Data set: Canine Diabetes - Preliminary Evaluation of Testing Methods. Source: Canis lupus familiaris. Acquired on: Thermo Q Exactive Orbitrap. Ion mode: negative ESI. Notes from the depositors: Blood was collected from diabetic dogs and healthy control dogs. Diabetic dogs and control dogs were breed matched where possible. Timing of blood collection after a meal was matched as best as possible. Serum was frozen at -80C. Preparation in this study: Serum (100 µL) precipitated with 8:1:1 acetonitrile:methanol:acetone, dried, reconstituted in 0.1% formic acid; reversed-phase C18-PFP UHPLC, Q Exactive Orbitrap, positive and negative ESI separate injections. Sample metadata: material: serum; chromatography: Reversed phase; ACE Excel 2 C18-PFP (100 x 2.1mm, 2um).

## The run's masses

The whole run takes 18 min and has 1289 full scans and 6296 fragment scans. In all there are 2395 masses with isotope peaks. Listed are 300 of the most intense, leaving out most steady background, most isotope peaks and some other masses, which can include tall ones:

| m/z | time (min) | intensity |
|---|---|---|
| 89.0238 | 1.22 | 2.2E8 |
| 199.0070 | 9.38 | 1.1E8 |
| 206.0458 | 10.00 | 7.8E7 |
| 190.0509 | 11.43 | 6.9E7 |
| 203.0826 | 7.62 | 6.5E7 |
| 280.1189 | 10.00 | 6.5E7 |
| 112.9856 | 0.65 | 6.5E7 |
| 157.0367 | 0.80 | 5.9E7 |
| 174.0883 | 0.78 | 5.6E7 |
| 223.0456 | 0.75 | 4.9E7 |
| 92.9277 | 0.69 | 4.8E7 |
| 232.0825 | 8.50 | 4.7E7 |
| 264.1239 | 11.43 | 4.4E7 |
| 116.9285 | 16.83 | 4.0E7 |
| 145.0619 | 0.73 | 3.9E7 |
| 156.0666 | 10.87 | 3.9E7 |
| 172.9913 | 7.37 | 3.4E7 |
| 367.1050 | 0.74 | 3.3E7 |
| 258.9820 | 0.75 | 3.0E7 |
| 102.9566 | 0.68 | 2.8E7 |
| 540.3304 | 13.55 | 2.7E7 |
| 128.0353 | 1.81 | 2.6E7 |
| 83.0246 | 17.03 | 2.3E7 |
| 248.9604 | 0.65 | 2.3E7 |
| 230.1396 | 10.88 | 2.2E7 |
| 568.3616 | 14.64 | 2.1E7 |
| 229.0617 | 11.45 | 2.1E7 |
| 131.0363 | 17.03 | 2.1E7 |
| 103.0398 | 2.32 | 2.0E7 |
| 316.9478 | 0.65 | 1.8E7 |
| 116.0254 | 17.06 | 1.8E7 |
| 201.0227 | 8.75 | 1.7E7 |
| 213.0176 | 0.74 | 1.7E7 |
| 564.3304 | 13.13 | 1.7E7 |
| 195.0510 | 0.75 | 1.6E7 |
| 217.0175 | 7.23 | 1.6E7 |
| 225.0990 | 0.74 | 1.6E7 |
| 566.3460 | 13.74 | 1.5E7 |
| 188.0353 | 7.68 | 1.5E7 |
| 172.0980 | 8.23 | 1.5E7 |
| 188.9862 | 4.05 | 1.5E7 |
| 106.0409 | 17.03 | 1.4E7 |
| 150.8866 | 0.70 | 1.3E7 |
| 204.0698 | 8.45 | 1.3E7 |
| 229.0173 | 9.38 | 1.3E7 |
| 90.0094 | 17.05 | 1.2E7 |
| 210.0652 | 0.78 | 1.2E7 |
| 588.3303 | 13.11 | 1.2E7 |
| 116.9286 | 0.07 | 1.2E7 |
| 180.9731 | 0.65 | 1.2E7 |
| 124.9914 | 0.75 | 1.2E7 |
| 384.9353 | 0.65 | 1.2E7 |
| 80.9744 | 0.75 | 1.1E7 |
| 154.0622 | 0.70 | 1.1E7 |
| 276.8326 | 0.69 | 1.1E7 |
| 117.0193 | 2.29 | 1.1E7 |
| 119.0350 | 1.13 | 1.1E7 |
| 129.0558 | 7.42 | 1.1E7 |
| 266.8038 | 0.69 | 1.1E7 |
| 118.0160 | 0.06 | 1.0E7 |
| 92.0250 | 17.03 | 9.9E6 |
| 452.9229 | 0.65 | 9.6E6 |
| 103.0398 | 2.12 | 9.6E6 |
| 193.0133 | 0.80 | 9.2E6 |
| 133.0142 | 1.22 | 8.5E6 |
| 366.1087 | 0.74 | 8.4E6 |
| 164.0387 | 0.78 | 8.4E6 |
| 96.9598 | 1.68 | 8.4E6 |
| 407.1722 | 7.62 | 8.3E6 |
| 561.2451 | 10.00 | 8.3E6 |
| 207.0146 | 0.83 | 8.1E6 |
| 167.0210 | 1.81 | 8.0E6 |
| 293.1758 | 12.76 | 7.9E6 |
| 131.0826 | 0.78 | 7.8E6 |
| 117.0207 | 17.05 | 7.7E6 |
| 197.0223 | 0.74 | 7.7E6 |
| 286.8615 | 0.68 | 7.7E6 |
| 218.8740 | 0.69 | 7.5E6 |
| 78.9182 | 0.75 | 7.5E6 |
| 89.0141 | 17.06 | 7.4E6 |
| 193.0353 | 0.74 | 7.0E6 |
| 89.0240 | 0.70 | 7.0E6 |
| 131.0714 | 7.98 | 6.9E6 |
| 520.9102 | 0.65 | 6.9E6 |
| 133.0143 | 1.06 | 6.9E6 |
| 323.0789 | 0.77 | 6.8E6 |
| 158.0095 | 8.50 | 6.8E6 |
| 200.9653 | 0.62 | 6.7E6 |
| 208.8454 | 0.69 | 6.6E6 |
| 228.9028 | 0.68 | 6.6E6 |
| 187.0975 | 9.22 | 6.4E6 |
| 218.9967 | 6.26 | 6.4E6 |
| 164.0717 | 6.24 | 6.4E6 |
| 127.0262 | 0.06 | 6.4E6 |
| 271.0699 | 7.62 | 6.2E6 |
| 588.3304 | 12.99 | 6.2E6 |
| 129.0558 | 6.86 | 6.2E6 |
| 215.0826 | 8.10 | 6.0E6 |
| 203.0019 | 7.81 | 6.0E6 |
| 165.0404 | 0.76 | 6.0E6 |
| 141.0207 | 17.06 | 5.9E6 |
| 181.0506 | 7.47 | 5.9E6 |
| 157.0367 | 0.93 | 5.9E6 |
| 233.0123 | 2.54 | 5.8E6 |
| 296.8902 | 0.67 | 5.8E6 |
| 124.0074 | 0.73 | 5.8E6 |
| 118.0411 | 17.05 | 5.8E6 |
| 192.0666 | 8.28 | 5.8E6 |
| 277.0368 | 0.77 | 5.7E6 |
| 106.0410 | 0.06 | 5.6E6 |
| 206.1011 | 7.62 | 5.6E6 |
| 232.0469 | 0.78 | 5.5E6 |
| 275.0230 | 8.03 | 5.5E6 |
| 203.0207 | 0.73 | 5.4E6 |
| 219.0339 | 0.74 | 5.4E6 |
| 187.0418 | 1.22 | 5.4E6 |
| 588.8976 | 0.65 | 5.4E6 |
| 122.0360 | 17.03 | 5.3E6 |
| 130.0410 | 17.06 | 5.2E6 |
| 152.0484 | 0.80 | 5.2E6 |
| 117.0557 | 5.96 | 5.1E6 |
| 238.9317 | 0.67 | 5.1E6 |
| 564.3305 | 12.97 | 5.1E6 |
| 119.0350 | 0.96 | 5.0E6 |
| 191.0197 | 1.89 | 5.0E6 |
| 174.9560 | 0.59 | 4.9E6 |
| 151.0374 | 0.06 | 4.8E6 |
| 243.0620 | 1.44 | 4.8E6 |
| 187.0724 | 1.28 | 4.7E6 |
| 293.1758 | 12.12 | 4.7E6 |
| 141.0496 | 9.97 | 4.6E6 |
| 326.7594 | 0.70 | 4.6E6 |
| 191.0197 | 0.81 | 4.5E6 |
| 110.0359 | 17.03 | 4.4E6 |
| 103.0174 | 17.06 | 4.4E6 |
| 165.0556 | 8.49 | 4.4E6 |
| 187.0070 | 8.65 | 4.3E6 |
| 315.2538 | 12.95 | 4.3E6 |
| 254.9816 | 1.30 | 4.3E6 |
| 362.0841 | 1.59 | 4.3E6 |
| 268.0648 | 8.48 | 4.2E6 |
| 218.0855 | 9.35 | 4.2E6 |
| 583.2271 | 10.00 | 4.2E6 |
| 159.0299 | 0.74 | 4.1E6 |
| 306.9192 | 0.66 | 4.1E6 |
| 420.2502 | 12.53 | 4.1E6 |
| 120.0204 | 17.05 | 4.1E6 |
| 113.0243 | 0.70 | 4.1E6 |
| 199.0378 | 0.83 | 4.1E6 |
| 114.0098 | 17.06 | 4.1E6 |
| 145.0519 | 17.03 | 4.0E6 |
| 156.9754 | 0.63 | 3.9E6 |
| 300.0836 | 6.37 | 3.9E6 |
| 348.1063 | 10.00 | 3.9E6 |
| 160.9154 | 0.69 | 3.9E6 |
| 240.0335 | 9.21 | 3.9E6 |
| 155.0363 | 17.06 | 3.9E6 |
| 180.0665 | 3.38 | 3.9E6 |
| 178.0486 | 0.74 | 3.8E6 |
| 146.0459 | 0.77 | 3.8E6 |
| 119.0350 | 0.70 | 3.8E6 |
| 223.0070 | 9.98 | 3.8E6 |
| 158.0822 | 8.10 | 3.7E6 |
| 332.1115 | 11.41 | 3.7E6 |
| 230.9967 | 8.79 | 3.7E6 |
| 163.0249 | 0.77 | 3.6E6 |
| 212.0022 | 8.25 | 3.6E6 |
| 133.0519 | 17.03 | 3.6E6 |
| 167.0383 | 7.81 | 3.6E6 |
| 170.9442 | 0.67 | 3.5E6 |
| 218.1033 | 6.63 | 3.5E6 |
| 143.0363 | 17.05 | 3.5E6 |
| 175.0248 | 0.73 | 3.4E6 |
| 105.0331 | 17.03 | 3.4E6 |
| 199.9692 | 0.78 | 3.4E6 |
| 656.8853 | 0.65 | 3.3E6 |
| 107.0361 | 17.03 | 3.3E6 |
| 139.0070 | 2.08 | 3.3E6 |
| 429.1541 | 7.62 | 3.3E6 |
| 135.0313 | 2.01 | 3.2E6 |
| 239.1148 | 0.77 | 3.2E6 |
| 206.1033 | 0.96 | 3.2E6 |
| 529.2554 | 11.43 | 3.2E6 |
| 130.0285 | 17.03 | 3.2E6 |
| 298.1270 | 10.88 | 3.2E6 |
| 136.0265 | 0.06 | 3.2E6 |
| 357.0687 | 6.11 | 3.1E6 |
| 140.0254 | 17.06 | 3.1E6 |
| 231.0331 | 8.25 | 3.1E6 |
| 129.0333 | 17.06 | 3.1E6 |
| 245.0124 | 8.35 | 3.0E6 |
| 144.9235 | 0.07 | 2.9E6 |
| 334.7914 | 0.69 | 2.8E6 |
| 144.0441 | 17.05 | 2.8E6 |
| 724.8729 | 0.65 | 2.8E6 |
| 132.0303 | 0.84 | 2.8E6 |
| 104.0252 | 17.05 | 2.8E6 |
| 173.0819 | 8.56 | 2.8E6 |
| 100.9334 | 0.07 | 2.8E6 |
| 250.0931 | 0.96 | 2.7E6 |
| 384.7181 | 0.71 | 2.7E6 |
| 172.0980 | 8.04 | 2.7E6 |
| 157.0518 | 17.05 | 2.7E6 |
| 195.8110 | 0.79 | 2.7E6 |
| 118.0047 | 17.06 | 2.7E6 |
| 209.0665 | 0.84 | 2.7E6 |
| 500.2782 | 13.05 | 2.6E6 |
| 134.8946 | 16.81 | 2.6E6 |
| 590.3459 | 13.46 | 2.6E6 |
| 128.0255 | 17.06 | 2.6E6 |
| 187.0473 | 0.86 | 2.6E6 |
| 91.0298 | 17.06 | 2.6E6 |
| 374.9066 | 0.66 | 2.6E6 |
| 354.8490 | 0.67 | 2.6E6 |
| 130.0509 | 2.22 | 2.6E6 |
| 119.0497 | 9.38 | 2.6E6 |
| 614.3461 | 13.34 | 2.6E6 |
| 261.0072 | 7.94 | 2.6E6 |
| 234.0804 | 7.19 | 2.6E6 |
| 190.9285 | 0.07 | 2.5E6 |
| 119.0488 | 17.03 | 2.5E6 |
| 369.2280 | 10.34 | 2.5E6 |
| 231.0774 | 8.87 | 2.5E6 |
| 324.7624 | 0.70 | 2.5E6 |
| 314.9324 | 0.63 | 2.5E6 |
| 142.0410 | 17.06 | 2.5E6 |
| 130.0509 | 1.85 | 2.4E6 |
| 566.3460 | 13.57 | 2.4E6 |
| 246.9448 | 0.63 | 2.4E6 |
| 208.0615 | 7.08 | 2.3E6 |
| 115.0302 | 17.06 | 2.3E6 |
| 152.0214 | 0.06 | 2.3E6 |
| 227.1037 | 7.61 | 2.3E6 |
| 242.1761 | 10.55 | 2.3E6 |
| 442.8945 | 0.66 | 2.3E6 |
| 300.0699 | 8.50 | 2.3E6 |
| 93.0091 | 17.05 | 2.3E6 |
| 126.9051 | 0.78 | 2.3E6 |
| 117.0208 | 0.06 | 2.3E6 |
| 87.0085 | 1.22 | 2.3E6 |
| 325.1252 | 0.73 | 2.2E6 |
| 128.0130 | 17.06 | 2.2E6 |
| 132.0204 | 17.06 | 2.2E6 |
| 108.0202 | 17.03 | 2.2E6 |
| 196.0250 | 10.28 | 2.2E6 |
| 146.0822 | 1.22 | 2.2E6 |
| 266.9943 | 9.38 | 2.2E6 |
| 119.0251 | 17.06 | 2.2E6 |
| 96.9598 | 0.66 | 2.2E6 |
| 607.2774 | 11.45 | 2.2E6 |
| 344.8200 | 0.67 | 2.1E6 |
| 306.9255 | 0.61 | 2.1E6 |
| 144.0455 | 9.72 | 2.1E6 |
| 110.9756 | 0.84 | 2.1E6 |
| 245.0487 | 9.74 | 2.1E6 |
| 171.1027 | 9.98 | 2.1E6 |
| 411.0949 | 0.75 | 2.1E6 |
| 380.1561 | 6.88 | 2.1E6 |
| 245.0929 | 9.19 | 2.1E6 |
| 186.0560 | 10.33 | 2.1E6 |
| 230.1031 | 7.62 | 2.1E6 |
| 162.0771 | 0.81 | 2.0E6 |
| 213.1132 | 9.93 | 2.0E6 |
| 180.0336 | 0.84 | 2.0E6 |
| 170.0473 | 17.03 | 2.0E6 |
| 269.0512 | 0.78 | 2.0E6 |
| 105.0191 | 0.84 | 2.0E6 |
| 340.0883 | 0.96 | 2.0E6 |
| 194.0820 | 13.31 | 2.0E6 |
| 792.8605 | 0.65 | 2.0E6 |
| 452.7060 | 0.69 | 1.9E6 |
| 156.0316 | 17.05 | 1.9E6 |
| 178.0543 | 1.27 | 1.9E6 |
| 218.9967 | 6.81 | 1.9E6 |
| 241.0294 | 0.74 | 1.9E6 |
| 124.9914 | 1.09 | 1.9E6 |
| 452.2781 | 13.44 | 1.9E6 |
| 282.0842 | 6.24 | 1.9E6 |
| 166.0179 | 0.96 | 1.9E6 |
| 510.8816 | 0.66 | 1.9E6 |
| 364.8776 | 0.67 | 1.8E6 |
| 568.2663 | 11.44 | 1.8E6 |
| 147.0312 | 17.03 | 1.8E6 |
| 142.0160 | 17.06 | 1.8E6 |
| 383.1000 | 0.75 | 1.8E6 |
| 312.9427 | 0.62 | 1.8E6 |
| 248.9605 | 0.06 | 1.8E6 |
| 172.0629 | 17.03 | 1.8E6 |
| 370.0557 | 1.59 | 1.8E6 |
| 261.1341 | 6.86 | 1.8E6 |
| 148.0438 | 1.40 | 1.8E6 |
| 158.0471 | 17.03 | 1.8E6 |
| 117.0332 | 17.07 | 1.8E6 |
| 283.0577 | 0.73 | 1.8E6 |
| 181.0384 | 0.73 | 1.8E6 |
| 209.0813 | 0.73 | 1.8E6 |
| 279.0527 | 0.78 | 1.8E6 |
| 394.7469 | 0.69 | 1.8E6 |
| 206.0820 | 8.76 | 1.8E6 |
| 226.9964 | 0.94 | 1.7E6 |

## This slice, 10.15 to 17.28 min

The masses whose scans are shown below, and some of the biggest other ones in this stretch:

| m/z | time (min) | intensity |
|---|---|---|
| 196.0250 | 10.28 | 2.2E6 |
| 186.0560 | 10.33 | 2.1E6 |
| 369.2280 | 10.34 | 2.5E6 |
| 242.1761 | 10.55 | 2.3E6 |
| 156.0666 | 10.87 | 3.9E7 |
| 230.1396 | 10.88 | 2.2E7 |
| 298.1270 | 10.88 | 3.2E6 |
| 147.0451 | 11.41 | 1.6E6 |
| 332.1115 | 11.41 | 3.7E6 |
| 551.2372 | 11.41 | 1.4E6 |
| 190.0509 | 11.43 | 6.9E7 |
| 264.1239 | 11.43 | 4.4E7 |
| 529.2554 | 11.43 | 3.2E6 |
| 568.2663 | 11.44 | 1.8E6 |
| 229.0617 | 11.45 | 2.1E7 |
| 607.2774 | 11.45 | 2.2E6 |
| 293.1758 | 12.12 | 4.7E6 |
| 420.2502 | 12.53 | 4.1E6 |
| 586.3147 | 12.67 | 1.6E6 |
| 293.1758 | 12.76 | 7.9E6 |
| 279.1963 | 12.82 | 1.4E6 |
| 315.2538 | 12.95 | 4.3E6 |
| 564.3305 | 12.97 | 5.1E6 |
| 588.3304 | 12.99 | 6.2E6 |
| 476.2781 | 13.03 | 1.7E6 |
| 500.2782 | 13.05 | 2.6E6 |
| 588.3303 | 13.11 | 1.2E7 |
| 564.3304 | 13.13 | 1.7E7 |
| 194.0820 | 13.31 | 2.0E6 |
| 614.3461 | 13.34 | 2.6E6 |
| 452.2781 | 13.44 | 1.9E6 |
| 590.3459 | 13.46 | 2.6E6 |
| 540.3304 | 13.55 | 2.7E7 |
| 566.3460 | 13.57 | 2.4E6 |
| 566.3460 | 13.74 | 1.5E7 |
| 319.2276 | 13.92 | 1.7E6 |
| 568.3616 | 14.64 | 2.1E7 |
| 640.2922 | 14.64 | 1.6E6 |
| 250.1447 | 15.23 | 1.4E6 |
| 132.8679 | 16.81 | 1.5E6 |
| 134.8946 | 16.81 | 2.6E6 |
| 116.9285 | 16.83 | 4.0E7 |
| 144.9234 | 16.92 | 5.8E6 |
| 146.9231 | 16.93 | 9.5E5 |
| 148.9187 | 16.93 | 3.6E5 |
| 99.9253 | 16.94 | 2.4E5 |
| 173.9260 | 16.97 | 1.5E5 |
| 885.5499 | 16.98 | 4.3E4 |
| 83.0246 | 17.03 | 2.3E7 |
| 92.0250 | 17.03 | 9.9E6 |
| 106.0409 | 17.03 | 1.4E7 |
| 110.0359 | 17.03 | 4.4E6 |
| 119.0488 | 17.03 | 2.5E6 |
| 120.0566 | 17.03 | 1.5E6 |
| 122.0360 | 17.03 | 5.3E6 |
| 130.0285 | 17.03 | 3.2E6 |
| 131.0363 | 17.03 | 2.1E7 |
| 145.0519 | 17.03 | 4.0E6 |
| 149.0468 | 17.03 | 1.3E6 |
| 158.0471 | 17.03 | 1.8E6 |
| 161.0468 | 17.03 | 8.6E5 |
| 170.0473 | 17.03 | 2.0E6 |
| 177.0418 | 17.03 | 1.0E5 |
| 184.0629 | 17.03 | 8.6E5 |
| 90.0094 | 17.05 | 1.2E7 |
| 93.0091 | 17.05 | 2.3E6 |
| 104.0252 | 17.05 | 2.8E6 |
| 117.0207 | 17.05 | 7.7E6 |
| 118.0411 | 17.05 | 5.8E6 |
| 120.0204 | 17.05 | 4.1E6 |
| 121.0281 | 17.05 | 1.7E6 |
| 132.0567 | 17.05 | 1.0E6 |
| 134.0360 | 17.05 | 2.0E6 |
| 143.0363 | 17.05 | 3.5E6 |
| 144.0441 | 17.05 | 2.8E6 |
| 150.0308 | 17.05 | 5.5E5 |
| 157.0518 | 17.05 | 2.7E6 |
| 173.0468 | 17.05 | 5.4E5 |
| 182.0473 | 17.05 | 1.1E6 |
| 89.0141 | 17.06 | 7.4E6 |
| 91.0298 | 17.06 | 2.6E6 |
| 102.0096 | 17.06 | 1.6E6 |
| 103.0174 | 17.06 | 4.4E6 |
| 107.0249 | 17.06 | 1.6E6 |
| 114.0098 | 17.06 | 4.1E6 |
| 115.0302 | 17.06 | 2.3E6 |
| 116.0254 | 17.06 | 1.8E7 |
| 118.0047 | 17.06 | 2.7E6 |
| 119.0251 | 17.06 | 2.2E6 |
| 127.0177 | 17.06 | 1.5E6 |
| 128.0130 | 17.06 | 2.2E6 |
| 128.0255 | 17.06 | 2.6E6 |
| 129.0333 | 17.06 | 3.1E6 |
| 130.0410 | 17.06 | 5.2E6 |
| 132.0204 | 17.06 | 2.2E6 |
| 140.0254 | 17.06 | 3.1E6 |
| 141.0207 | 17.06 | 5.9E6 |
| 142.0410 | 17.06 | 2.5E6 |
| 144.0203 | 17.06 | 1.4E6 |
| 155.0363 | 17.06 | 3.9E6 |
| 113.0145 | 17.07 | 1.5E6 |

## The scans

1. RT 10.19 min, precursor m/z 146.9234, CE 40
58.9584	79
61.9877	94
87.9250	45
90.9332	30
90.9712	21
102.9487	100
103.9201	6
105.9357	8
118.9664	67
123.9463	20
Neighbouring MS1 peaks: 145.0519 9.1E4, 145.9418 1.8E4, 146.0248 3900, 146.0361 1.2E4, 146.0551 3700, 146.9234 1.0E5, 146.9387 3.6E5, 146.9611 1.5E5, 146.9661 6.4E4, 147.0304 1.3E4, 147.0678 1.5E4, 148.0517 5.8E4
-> Likely inorganic or metal-containing ion. The spectrum may be mixed.

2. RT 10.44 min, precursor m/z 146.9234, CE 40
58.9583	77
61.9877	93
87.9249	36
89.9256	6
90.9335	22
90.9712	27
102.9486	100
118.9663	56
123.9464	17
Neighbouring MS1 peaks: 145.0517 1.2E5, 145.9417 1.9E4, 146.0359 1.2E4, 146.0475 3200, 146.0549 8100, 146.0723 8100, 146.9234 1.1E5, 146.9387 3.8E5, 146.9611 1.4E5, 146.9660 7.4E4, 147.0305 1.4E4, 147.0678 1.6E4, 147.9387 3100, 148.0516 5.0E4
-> Likely inorganic or metal-containing ion. The spectrum may be mixed.

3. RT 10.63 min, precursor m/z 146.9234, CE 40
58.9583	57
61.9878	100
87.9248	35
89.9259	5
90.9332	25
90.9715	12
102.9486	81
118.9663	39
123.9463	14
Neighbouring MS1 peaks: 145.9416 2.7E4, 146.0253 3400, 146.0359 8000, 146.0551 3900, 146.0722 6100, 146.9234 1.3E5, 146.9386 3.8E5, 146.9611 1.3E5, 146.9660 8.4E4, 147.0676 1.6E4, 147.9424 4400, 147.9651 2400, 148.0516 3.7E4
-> Likely inorganic or metal-containing ion. The spectrum may be mixed.

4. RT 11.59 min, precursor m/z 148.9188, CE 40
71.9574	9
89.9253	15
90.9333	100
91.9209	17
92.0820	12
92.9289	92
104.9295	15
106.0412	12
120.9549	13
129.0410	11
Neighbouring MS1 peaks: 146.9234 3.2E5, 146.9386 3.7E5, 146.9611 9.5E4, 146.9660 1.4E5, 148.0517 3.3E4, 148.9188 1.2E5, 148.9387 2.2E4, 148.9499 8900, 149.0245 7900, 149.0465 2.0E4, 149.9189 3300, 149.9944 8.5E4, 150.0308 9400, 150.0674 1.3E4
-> Likely inorganic or metal-containing ion.

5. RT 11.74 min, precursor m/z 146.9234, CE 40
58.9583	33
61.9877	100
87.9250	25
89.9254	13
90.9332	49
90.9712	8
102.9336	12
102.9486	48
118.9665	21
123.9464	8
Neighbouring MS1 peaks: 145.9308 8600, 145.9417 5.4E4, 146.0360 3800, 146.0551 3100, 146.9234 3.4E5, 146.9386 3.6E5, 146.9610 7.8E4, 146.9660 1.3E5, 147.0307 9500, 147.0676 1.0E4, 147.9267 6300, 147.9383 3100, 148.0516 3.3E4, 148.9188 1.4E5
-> Likely inorganic or metal-containing ion. The spectrum may be mixed.

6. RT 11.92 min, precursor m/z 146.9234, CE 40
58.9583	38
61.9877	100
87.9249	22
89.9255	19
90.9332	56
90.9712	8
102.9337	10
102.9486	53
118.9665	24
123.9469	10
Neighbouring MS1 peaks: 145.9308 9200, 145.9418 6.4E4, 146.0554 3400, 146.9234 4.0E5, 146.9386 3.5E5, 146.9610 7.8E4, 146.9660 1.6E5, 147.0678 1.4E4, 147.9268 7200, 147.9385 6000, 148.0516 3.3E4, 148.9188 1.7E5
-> Likely inorganic or metal-containing ion. The spectrum may be mixed.

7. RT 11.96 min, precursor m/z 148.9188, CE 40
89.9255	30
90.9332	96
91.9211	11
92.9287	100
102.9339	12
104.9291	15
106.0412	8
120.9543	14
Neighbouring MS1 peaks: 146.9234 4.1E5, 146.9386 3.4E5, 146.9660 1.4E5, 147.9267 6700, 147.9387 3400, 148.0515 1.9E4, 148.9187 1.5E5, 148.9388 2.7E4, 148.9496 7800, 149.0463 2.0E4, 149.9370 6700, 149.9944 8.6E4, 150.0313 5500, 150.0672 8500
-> Likely inorganic or metal-containing ion.

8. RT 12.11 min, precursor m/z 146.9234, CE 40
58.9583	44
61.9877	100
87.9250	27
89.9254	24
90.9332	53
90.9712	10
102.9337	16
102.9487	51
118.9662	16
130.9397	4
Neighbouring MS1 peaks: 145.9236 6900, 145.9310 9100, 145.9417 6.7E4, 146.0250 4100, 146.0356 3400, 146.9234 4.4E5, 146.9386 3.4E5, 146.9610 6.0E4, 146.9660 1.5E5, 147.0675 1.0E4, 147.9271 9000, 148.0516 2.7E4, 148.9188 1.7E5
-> Likely inorganic or metal-containing ion. The spectrum may be mixed.

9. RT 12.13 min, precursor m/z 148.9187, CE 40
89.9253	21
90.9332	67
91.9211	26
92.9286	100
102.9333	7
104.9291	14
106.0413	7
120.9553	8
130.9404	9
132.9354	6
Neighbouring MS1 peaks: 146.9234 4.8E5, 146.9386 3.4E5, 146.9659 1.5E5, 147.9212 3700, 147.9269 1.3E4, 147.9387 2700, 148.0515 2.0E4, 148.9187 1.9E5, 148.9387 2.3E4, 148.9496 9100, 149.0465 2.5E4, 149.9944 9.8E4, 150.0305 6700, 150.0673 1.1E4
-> Likely inorganic or metal-containing ion.

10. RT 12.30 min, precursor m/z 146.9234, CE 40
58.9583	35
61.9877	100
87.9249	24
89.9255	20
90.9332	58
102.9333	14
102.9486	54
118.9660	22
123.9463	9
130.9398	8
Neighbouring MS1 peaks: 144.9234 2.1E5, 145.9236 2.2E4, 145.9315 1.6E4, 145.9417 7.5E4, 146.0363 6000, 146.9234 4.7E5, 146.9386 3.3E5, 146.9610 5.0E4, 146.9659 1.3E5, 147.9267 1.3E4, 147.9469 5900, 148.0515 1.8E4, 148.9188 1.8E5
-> Likely inorganic or metal-containing ion. The spectrum may be mixed.

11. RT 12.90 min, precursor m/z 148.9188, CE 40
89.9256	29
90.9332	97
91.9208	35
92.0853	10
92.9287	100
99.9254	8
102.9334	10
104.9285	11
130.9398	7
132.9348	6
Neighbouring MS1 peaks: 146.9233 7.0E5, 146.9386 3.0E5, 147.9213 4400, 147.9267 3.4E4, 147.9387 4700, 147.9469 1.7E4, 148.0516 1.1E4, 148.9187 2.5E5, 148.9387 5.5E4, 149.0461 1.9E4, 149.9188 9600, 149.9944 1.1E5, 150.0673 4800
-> Likely inorganic or metal-containing ion.

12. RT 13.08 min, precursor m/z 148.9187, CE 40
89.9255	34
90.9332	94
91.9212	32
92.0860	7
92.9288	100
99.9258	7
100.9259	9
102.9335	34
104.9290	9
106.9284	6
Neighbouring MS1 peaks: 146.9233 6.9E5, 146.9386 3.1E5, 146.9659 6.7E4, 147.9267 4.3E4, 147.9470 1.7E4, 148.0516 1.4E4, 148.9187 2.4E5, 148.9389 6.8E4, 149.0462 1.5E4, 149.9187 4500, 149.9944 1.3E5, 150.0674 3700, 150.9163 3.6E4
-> Likely inorganic or metal-containing ion.

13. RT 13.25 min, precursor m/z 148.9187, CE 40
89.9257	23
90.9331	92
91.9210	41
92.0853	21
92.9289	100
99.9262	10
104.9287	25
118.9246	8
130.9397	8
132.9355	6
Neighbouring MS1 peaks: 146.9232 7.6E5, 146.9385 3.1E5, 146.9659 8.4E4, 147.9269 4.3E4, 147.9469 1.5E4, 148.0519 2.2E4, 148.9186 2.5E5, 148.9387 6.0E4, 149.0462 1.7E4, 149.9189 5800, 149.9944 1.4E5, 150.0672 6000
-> Likely inorganic or metal-containing ion.

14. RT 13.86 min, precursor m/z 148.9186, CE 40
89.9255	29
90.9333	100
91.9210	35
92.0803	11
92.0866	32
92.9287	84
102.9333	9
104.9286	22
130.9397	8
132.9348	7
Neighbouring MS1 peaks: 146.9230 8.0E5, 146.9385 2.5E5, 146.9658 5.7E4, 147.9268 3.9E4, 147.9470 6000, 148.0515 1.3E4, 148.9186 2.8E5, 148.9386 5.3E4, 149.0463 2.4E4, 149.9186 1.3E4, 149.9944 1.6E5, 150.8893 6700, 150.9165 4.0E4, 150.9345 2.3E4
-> Likely inorganic or metal-containing ion.

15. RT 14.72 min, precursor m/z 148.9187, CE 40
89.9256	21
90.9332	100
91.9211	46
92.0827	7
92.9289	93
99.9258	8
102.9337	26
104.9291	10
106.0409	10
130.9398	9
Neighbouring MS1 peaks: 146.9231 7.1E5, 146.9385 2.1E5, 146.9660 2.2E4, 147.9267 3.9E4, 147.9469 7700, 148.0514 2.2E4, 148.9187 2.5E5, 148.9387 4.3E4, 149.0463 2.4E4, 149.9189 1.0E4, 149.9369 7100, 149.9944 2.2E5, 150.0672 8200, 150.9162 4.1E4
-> Likely inorganic or metal-containing ion.

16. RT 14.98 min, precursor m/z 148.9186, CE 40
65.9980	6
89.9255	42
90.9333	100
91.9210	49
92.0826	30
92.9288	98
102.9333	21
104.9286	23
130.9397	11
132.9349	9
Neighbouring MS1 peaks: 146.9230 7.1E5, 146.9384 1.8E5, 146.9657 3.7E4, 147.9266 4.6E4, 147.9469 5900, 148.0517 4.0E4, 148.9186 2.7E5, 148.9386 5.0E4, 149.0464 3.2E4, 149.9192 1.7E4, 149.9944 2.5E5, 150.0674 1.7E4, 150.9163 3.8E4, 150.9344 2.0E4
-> Likely inorganic or metal-containing ion.

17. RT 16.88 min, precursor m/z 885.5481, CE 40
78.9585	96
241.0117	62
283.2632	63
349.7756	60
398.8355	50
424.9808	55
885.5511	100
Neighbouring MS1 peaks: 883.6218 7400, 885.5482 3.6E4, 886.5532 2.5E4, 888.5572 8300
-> C47H82O13P-; most likely C47H83O13P as [M-H]-. No structure assigned.

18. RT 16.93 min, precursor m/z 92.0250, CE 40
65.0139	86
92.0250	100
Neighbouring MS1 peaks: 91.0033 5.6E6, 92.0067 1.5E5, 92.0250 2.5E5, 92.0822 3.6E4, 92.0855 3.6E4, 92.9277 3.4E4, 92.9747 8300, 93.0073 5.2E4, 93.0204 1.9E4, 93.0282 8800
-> C4H2N3-; most likely C4H3N3 as [M-H]-. No structure assigned. A better scan would help confirm this.
Annotated peaks: 92.0250 = C4H2N3- (precursor); 65.0139 = C3HN2- (loss of HCN)

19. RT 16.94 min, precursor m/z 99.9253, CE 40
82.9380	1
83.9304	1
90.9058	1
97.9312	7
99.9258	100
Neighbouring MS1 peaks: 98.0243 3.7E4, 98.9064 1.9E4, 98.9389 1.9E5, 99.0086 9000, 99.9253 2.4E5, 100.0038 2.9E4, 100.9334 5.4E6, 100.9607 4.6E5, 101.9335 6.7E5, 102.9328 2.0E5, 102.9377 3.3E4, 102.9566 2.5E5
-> Likely inorganic or metal-containing ion.

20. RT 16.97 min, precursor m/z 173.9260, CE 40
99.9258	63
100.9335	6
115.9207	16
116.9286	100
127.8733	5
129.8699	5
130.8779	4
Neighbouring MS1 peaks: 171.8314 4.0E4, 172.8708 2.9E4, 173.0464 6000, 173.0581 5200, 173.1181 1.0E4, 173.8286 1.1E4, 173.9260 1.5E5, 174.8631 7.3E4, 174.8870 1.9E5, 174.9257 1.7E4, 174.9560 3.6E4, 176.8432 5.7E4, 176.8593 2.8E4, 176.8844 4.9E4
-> Likely inorganic or metal-containing ion.

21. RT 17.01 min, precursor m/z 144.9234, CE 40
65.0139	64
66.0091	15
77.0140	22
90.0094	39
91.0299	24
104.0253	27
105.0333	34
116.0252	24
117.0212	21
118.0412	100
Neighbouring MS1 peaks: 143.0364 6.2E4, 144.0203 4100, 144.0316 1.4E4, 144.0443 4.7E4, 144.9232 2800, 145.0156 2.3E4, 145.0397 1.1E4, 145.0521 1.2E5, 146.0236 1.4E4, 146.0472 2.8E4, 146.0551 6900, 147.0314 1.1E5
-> Likely inorganic or metal-containing ion. A better scan would help confirm this. The spectrum may be mixed.

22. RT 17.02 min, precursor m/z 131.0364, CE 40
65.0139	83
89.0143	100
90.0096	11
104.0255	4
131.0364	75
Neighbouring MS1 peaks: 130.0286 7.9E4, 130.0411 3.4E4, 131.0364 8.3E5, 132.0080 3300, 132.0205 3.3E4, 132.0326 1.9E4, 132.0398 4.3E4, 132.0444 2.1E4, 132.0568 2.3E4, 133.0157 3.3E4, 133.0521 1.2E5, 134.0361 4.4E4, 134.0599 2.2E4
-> Ion formula C6H3N4-; adduct and structure open. Likely class: Organonitrogen compounds.
Annotated peaks: 131.0364 = C6H3N4- (precursor); 90.0096 = C4N3- (loss of C2H3N); 65.0139 = C3HN2- (loss of C3H2N2)

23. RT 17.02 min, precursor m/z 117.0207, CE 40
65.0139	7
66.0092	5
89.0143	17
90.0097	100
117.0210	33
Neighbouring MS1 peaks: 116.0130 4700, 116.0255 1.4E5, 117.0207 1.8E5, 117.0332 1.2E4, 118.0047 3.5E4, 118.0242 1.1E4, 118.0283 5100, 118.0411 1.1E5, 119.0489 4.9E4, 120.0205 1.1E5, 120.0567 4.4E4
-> Ion formula C5HN4-; adduct and structure open.
Annotated peaks: 117.0210 = C5HN4- (precursor); 90.0097 = C4N3- (loss of HCN)

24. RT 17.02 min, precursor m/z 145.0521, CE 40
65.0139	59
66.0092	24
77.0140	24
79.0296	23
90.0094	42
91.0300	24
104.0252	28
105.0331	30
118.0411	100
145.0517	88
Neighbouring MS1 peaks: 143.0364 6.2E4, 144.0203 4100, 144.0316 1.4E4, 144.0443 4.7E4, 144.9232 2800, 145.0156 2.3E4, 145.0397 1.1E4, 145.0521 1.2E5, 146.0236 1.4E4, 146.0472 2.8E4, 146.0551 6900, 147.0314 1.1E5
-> C7H5N4-; most likely C7H6N4 as [M-H]-. No structure assigned.
Annotated peaks: 145.0517 = C7H5N4- (precursor); 118.0411 = C6H4N3- (loss of HCN); 105.0331 = C5H3N3-•; 91.0300 = C5H3N2- (loss of C2H2N2); 90.0094 = C4N3- (loss of C3H5N); 79.0296 = C4H3N2- (loss of C3H2N2); 77.0140 = C4HN2- (loss of C3H4N2); 65.0139 = C3HN2- (loss of C4H4N2)
Ranked candidates for C7H6N4 [M-H]-: 2-amino-5-methyl-1H-pyrrole-3,4-dicarbonitrile, Cc1[nH]c(N)c(C#N)c1C#N (37%); not listed (63%)

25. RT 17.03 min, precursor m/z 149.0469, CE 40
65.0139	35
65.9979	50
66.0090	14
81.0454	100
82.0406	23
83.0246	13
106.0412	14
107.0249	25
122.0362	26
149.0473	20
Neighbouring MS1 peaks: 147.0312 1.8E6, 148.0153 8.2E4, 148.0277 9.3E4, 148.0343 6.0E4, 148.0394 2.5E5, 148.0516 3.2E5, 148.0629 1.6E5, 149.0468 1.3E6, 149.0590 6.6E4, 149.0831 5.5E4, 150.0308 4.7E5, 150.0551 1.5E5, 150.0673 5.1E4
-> C6H5N4O-; most likely C6H6N4O as [M-H]-. No structure assigned.
Annotated peaks: 149.0473 = C6H5N4O- (precursor); 122.0362 = C5H4N3O- (loss of HCN); 107.0249 = C5H3N2O- (loss of CH2N2); 106.0412 = C5H4N3- (loss of HNCO); 83.0246 = C3H3N2O- (loss of C3H2N2); 82.0406 = C3H4N3- (loss of C3HNO); 81.0454 = C4H5N2- (loss of C2N2O); 65.9979 = C3NO- (loss of C3H5N3); 65.0139 = C3HN2- (loss of C3H4N2O)

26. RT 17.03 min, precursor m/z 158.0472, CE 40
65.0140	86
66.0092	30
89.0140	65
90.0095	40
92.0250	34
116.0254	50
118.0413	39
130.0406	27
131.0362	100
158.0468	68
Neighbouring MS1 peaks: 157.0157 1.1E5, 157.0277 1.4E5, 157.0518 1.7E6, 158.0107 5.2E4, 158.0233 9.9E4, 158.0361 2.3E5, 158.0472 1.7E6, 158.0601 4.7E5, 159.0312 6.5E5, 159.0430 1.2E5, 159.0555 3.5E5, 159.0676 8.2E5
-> C7H4N5-; most likely C7H5N5 as [M-H]-. No structure assigned.
Annotated peaks: 158.0468 = C7H4N5- (precursor); 118.0413 = C6H4N3- (loss of CN2); 92.0250 = C4H2N3- (loss of C3H2N2); 90.0095 = C4N3- (loss of C3H4N2); 65.0140 = C3HN2- (loss of C4H3N3)

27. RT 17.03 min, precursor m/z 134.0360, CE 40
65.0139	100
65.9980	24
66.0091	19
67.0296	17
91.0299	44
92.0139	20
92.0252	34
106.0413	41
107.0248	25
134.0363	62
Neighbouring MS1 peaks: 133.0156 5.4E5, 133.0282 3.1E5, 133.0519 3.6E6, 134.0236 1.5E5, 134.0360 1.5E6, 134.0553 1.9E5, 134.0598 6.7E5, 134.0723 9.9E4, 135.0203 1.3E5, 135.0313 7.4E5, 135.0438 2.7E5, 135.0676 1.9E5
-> C6H4N3O-; most likely C6H5N3O as [M-H]-. No structure assigned.
Annotated peaks: 134.0363 = C6H4N3O- (precursor); 107.0248 = C5H3N2O- (loss of HCN); 106.0413 = C5H4N3- (loss of CO); 92.0252 = C4H2N3- (loss of C2H2O); 91.0299 = C5H3N2- (loss of HNCO); 67.0296 = C3H3N2- (loss of C3HNO); 65.9980 = C3NO- (loss of C3H4N2); 65.0139 = C3HN2- (loss of C3H3NO)
Ranked candidates for C6H5N3O [M-H]-: 1H-pyrrolo[2,3-b][1,4]oxazin-6-imine, N=c1cc2[nH]ccoc-2n1 (8%); [1,2,4]triazolo[1,5-a]pyridin-7-ol, O=c1ccn2[nH]cnc2c1 (5%); 4H-pyrazolo[1,5-a]pyrimidin-5-one, Oc1ccn2nccc2n1 (4%); not listed (83%)

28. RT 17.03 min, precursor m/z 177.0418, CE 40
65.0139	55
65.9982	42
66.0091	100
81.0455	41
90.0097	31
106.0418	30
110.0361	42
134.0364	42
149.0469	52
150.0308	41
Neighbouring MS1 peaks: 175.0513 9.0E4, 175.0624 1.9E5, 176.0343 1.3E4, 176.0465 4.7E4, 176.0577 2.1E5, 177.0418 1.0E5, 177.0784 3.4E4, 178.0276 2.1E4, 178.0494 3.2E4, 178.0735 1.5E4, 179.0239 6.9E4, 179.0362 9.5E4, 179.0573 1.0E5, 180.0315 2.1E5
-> Ion formula C7H5N4O2-; adduct and structure open.
Annotated peaks: 150.0308 = C6H4N3O2- (loss of HCN); 149.0469 = C6H5N4O- (loss of CO); 134.0364 = C6H4N3O- (loss of HNCO); 110.0361 = C4H4N3O- (loss of C3HNO); 106.0418 = C5H4N3- (loss of C2HNO2); 90.0097 = C4N3- (loss of C3H5NO2); 81.0455 = C4H5N2- (loss of C3N2O2); 65.9982 = C3NO-; 65.0139 = C3HN2-

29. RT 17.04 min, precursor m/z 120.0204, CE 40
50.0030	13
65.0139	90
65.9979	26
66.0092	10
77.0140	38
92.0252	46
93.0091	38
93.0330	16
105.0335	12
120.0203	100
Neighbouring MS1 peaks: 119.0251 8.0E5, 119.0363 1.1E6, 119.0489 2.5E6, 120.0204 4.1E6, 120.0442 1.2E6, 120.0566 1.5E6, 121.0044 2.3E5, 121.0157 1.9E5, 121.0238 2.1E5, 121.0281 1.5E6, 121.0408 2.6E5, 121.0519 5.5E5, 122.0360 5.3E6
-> C5H2N3O-; most likely C5H3N3O as [M-H]-. No structure assigned.
Annotated peaks: 120.0203 = C5H2N3O- (precursor); 93.0091 = C4HN2O- (loss of HCN); 92.0252 = C4H2N3- (loss of CO); 77.0140 = C4HN2- (loss of HNCO); 65.9979 = C3NO- (loss of C2H2N2); 65.0139 = C3HN2- (loss of C2HNO); 50.0030 = C3N- (loss of C2H2N2O)

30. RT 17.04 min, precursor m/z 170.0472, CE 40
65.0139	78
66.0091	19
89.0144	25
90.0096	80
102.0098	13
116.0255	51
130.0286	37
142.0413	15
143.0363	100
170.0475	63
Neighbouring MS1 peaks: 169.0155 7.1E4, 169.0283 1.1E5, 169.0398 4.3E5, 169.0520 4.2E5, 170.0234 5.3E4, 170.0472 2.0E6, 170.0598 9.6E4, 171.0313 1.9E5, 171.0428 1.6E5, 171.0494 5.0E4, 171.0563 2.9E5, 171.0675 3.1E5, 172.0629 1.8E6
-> C8H4N5-; most likely C8H5N5 as [M-H]-. No structure assigned.
Annotated peaks: 170.0475 = C8H4N5- (precursor); 90.0096 = C4N3- (loss of C4H4N2); 65.0139 = C3HN2-

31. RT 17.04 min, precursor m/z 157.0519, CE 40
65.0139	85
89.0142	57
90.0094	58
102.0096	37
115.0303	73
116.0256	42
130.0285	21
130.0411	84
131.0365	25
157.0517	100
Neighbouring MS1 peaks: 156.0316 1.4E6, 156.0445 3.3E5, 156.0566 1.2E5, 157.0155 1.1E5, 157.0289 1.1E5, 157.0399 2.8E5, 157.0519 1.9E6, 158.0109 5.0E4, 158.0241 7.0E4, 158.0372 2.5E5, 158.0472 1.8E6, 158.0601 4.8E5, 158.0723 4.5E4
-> C8H5N4-; most likely C8H6N4 as [M-H]-. No structure assigned.
Annotated peaks: 157.0517 = C8H5N4- (precursor); 130.0411 = C7H4N3- (loss of HCN); 90.0094 = C4N3- (loss of C4H5N); 65.0139 = C3HN2- (loss of C5H4N2)

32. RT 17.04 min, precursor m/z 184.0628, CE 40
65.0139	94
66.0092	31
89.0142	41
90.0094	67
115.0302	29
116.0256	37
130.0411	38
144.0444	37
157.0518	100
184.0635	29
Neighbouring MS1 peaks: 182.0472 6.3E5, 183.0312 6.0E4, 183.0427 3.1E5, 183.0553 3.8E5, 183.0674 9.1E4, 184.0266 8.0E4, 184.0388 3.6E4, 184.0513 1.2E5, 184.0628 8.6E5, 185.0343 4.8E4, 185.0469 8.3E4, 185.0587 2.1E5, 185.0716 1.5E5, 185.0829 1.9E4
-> C9H6N5-; most likely C9H7N5 as [M-H]-. No structure assigned.
Annotated peaks: 184.0635 = C9H6N5- (precursor); 157.0518 = C8H5N4- (loss of HCN); 144.0444 = C7H4N4-•; 130.0411 = C7H4N3- (loss of C2H2N2); 90.0094 = C4N3- (loss of C5H6N2); 65.0139 = C3HN2-

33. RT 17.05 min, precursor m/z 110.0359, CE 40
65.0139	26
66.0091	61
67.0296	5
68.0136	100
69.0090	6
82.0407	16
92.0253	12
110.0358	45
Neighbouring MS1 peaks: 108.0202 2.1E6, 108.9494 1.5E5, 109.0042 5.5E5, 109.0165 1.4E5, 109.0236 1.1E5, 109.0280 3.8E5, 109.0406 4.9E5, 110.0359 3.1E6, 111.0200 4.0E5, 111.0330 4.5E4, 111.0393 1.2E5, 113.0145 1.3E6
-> C4H4N3O-; most likely C4H5N3O as [M-H]-. No structure assigned.
Annotated peaks: 110.0358 = C4H4N3O- (precursor); 92.0253 = C4H2N3- (loss of H2O); 82.0407 = C3H4N3- (loss of CO); 69.0090 = C2HN2O- (loss of C2H3N); 68.0136 = C3H2NO- (loss of CH2N2); 67.0296 = C3H3N2- (loss of HNCO); 65.0139 = C3HN2- (loss of CH3NO)

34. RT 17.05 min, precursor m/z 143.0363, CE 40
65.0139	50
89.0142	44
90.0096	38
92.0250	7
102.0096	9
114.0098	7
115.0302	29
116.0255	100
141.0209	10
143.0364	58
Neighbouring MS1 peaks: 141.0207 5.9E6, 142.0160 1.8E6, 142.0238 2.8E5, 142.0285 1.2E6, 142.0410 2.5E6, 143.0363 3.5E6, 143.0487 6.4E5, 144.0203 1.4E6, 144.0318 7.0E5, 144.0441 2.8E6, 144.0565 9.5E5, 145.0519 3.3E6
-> Elutes with scan 30, which has this ion among its fragments, so it may be a piece broken off in the ion source. Without that clue: Ion formula C7H3N4-; adduct and structure open.
Annotated peaks: 143.0364 = C7H3N4- (precursor); 90.0096 = C4N3- (loss of C3H3N); 65.0139 = C3HN2- (loss of C4H2N2)

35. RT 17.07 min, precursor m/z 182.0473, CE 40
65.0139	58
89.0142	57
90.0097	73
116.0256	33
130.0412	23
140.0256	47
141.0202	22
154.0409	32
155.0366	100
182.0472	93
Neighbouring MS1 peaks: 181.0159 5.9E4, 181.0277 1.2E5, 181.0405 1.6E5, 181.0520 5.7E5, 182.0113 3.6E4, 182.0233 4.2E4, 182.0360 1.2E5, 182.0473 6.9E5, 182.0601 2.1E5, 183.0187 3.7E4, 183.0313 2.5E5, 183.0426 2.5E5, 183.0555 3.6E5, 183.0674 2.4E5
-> Ion formula C9H4N5-; adduct and structure open.
Annotated peaks: 182.0472 = C9H4N5- (precursor); 90.0097 = C4N3- (loss of C5H4N2); 65.0139 = C3HN2-

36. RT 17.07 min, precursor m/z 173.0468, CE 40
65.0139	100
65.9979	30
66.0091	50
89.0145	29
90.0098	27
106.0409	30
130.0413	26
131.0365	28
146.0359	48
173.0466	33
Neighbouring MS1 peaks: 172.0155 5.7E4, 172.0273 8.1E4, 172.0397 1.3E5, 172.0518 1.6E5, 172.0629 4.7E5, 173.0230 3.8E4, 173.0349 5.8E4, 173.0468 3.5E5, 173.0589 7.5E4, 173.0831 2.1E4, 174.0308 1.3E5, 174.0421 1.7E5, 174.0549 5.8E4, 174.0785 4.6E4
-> C8H5N4O-; most likely C8H6N4O as [M-H]-. No structure assigned.
Annotated peaks: 173.0466 = C8H5N4O- (precursor); 146.0359 = C7H4N3O- (loss of HCN); 130.0413 = C7H4N3- (loss of HNCO); 106.0409 = C5H4N3- (loss of C3HNO); 90.0098 = C4N3- (loss of C4H5NO); 65.9979 = C3NO-; 65.0139 = C3HN2-

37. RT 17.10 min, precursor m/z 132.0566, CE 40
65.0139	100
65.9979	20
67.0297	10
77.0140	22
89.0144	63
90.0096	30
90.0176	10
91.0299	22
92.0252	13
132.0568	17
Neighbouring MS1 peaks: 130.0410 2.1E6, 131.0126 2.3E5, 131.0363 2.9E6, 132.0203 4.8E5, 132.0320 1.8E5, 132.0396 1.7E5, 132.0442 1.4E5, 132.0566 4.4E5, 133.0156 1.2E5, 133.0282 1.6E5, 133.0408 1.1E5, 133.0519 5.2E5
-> C7H6N3-; most likely C7H7N3 as [M-H]-. No structure assigned.
Annotated peaks: 132.0568 = C7H6N3- (precursor); 92.0252 = C4H2N3- (loss of C3H4); 91.0299 = C5H3N2- (loss of C2H3N); 90.0096 = C4N3- (loss of C3H6); 77.0140 = C4HN2- (loss of C3H5N); 67.0297 = C3H3N2- (loss of C4H3N); 65.0139 = C3HN2- (loss of C4H5N)

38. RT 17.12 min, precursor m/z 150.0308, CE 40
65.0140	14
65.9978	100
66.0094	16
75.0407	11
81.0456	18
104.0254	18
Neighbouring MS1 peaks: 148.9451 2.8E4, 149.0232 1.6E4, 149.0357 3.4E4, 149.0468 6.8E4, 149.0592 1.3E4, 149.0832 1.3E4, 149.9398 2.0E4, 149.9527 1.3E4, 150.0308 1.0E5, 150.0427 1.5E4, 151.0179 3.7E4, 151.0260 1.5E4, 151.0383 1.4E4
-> Ion formula C6H4N3O2-; adduct and structure open.
Annotated peaks: 65.9978 = C3NO- (loss of C3H4N2O); 65.0140 = C3HN2- (loss of C3H3NO2)

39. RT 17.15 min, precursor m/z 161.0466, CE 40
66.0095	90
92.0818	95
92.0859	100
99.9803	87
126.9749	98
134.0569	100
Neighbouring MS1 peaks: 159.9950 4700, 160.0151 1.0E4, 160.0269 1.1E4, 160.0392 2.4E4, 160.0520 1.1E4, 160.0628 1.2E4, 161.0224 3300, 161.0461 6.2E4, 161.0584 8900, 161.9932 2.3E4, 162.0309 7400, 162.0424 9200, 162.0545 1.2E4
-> Ion formula C7H5N4O-; adduct and structure open. A better scan would help confirm this. Much of the strong signal is not assigned to this ion.

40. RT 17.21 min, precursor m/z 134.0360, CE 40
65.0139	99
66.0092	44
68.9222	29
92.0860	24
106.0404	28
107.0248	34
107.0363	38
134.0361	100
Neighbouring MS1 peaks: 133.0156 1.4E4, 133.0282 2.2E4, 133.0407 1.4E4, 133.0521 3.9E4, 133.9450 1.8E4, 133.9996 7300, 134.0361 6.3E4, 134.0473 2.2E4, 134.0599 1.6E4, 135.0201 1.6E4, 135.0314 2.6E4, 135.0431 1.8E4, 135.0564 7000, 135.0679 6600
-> C6H4N3O-; most likely C6H5N3O as [M-H]-. No structure assigned. The spectrum may be mixed.
Annotated peaks: 134.0361 = C6H4N3O- (precursor); 107.0248 = C5H3N2O- (loss of HCN); 106.0404 = C5H4N3- (loss of CO); 65.0139 = C3HN2- (loss of C3H3NO)
Ranked candidates for C6H5N3O [M-H]-: 1H-pyrrolo[3,2-d]pyrimidin-4-ol, Oc1nc[nH]c2ccnc1-2 (20%); 3,4a-dihydropyrrolo[2,3-d]pyrimidin-4-one, O=C1NC=NC2=NC=CC12 (6%); 3H-imidazo[4,5-b]pyridin-7-ol, Oc1ccnc2[nH]cnc12 (5%); not listed (69%)

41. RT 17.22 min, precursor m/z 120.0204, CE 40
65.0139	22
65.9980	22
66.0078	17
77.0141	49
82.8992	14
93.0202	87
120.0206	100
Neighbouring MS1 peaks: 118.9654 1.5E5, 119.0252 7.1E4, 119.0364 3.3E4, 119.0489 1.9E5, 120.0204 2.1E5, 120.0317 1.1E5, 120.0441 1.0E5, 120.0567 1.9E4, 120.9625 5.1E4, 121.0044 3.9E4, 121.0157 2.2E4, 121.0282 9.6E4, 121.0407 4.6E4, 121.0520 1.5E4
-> Ion formula C5H2N3O-; adduct and structure open. A better scan would help confirm this. The spectrum may be mixed.

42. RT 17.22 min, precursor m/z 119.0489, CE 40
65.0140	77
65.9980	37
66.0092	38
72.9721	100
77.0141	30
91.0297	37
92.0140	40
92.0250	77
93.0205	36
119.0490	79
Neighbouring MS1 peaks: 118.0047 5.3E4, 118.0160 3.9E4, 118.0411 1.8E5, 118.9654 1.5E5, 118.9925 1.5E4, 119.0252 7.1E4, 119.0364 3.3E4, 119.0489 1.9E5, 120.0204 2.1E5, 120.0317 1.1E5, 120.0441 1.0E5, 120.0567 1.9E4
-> Not annotated. The spectrum may be mixed.

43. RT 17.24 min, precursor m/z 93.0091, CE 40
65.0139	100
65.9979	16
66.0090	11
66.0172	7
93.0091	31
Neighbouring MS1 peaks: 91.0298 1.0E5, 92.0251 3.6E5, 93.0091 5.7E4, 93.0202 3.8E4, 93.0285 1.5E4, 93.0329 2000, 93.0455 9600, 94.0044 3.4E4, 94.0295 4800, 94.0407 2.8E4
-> C4HN2O-; most likely C4H2N2O as [M-H]-. No structure assigned. A better scan would help confirm this. The spectrum may be mixed.
Annotated peaks: 93.0091 = C4HN2O- (precursor); 65.9979 = C3NO- (loss of HCN); 65.0139 = C3HN2- (loss of CO)
Ranked candidates for C4H2N2O [M-H]-: 2-(hydroxymethylidene)propanedinitrile, N#CC(C#N)=CO (36%); not listed (64%)

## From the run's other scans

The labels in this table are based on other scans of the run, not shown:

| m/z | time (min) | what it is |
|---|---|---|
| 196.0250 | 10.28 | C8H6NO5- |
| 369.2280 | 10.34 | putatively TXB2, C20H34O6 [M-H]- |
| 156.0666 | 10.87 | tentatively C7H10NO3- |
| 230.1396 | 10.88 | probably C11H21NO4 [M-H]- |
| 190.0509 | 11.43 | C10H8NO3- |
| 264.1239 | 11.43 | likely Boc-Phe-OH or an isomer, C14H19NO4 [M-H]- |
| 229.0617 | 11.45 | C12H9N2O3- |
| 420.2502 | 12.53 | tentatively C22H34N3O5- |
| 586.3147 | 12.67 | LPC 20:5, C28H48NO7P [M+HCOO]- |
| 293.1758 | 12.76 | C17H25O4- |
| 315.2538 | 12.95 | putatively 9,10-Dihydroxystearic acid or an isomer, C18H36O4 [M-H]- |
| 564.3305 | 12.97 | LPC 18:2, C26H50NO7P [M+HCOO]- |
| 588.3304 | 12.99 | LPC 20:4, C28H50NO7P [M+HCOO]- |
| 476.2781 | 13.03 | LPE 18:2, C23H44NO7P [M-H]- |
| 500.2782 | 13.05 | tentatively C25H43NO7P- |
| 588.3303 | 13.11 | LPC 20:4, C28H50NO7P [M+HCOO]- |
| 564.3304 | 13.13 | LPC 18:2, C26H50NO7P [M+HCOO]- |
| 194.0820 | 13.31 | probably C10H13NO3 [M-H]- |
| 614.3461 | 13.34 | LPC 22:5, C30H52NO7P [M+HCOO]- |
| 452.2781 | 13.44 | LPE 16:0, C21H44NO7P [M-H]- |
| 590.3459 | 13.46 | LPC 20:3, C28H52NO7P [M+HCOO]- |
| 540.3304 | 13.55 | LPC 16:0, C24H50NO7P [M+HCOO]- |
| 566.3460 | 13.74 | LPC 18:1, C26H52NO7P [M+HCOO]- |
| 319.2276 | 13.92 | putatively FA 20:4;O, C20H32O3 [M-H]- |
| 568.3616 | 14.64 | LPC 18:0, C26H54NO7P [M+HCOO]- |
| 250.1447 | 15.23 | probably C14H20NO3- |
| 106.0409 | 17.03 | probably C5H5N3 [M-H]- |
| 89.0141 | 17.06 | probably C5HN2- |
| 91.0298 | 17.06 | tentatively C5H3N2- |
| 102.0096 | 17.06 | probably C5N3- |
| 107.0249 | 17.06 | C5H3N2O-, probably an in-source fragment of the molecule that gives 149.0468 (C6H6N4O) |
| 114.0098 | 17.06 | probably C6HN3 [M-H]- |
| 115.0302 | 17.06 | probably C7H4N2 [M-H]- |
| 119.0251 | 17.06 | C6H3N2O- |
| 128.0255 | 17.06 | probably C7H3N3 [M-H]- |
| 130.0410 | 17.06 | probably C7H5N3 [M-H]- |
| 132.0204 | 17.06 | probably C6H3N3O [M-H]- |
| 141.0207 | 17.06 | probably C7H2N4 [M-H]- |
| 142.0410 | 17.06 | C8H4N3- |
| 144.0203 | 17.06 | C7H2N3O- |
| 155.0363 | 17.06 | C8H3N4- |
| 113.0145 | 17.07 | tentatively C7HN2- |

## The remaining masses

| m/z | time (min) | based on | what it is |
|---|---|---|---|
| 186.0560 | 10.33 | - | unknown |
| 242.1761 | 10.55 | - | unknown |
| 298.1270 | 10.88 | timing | probably [M-H+HCOONa]- of the molecule that gives 230.1396 (C11H21NO4) |
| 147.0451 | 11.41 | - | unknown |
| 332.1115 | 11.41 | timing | probably [M-H+HCOONa]- of the molecule that gives 264.1239 (likely Boc-Phe-OH or an isomer) |
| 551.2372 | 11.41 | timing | probably [2M+Na-2H]- of the molecule that gives 264.1239 (likely Boc-Phe-OH or an isomer) |
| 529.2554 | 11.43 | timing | probably [2M-H]- of the molecule that gives 264.1239 (likely Boc-Phe-OH or an isomer) |
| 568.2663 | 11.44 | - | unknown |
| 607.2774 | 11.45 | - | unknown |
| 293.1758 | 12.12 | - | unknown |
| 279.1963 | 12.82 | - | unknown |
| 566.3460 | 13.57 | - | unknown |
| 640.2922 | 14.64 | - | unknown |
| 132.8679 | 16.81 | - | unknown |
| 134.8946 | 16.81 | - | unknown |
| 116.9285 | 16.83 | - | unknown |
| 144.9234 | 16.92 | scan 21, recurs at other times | probably an inorganic or metal-containing ion (perhaps background, or a peak's tail) |
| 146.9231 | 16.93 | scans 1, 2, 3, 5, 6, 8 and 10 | probably an inorganic or metal-containing ion |
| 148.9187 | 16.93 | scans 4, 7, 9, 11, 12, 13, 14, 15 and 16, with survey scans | probably an isotope peak of 146.9231 |
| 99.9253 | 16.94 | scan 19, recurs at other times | probably an inorganic or metal-containing ion (perhaps background, or a peak's tail) |
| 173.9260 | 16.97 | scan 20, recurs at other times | probably an inorganic or metal-containing ion (perhaps background, or a peak's tail) |
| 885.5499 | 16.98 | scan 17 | probably C47H83O13P [M-H]- |
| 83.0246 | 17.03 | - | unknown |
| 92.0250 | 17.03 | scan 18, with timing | probably [M-H-H2O]- of the molecule that gives 110.0359 (C4H5N3O) |
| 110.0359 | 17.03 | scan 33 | probably C4H5N3O [M-H]- |
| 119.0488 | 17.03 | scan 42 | unknown |
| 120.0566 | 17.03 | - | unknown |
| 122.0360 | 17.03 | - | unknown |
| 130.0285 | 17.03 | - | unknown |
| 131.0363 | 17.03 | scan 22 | C6H3N4- |
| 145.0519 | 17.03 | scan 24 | probably C7H6N4 [M-H]- |
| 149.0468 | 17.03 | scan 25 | probably C6H6N4O [M-H]- |
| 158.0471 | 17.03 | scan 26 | probably C7H5N5 [M-H]- |
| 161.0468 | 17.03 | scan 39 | probably C7H5N4O- (the spectrum may be mixed) |
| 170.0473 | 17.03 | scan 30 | probably C8H5N5 [M-H]- |
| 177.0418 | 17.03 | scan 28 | C7H5N4O2- |
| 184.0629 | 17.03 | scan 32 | probably C9H7N5 [M-H]- |
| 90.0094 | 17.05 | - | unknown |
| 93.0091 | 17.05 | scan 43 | probably C4H2N2O [M-H]- (the spectrum may be mixed) |
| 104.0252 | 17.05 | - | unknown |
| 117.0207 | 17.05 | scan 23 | C5HN4- |
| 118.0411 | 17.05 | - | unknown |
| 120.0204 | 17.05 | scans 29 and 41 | probably C5H3N3O [M-H]- |
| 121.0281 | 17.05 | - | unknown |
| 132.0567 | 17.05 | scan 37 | probably C7H7N3 [M-H]- |
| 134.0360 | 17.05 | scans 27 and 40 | probably C6H5N3O [M-H]- |
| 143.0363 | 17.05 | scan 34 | C7H3N4- |
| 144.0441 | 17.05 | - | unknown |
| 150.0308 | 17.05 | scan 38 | C6H4N3O2- |
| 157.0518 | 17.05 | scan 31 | probably C8H6N4 [M-H]- |
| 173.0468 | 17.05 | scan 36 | probably C8H6N4O [M-H]- |
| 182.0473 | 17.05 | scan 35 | C9H4N5- |
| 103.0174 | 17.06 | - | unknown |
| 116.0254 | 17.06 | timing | probably [M-H-H2O]- of the molecule that gives 134.0360 (C6H5N3O) |
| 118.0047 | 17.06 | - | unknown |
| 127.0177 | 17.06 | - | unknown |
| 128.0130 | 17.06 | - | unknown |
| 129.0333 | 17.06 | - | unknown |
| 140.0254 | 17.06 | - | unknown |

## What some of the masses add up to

- At 10.88 min, 2 masses probably come from one molecule, C11H21NO4: 230.1396 [M-H]- and 298.1270 [M-H+HCOONa]-.
- At 11.43 min, 4 masses probably come from one molecule, likely Boc-Phe-OH or an isomer (C14H19NO4): 264.1239 [M-H]-, 332.1115 [M-H+HCOONa]-, 529.2554 [2M-H]- and 551.2372 [2M+Na-2H]-.
- At 17.03 min, 2 masses probably come from one molecule, C4H5N3O: 110.0359 [M-H]- and 92.0250 [M-H-H2O]-.
- At 17.03 min, 2 masses probably come from one molecule, C6H6N4O: 149.0468 [M-H]- and 107.0249 fragment.
- At 17.05 min, 2 masses probably come from one molecule, C6H5N3O: 134.0360 [M-H]- and 116.0254 [M-H-H2O]-.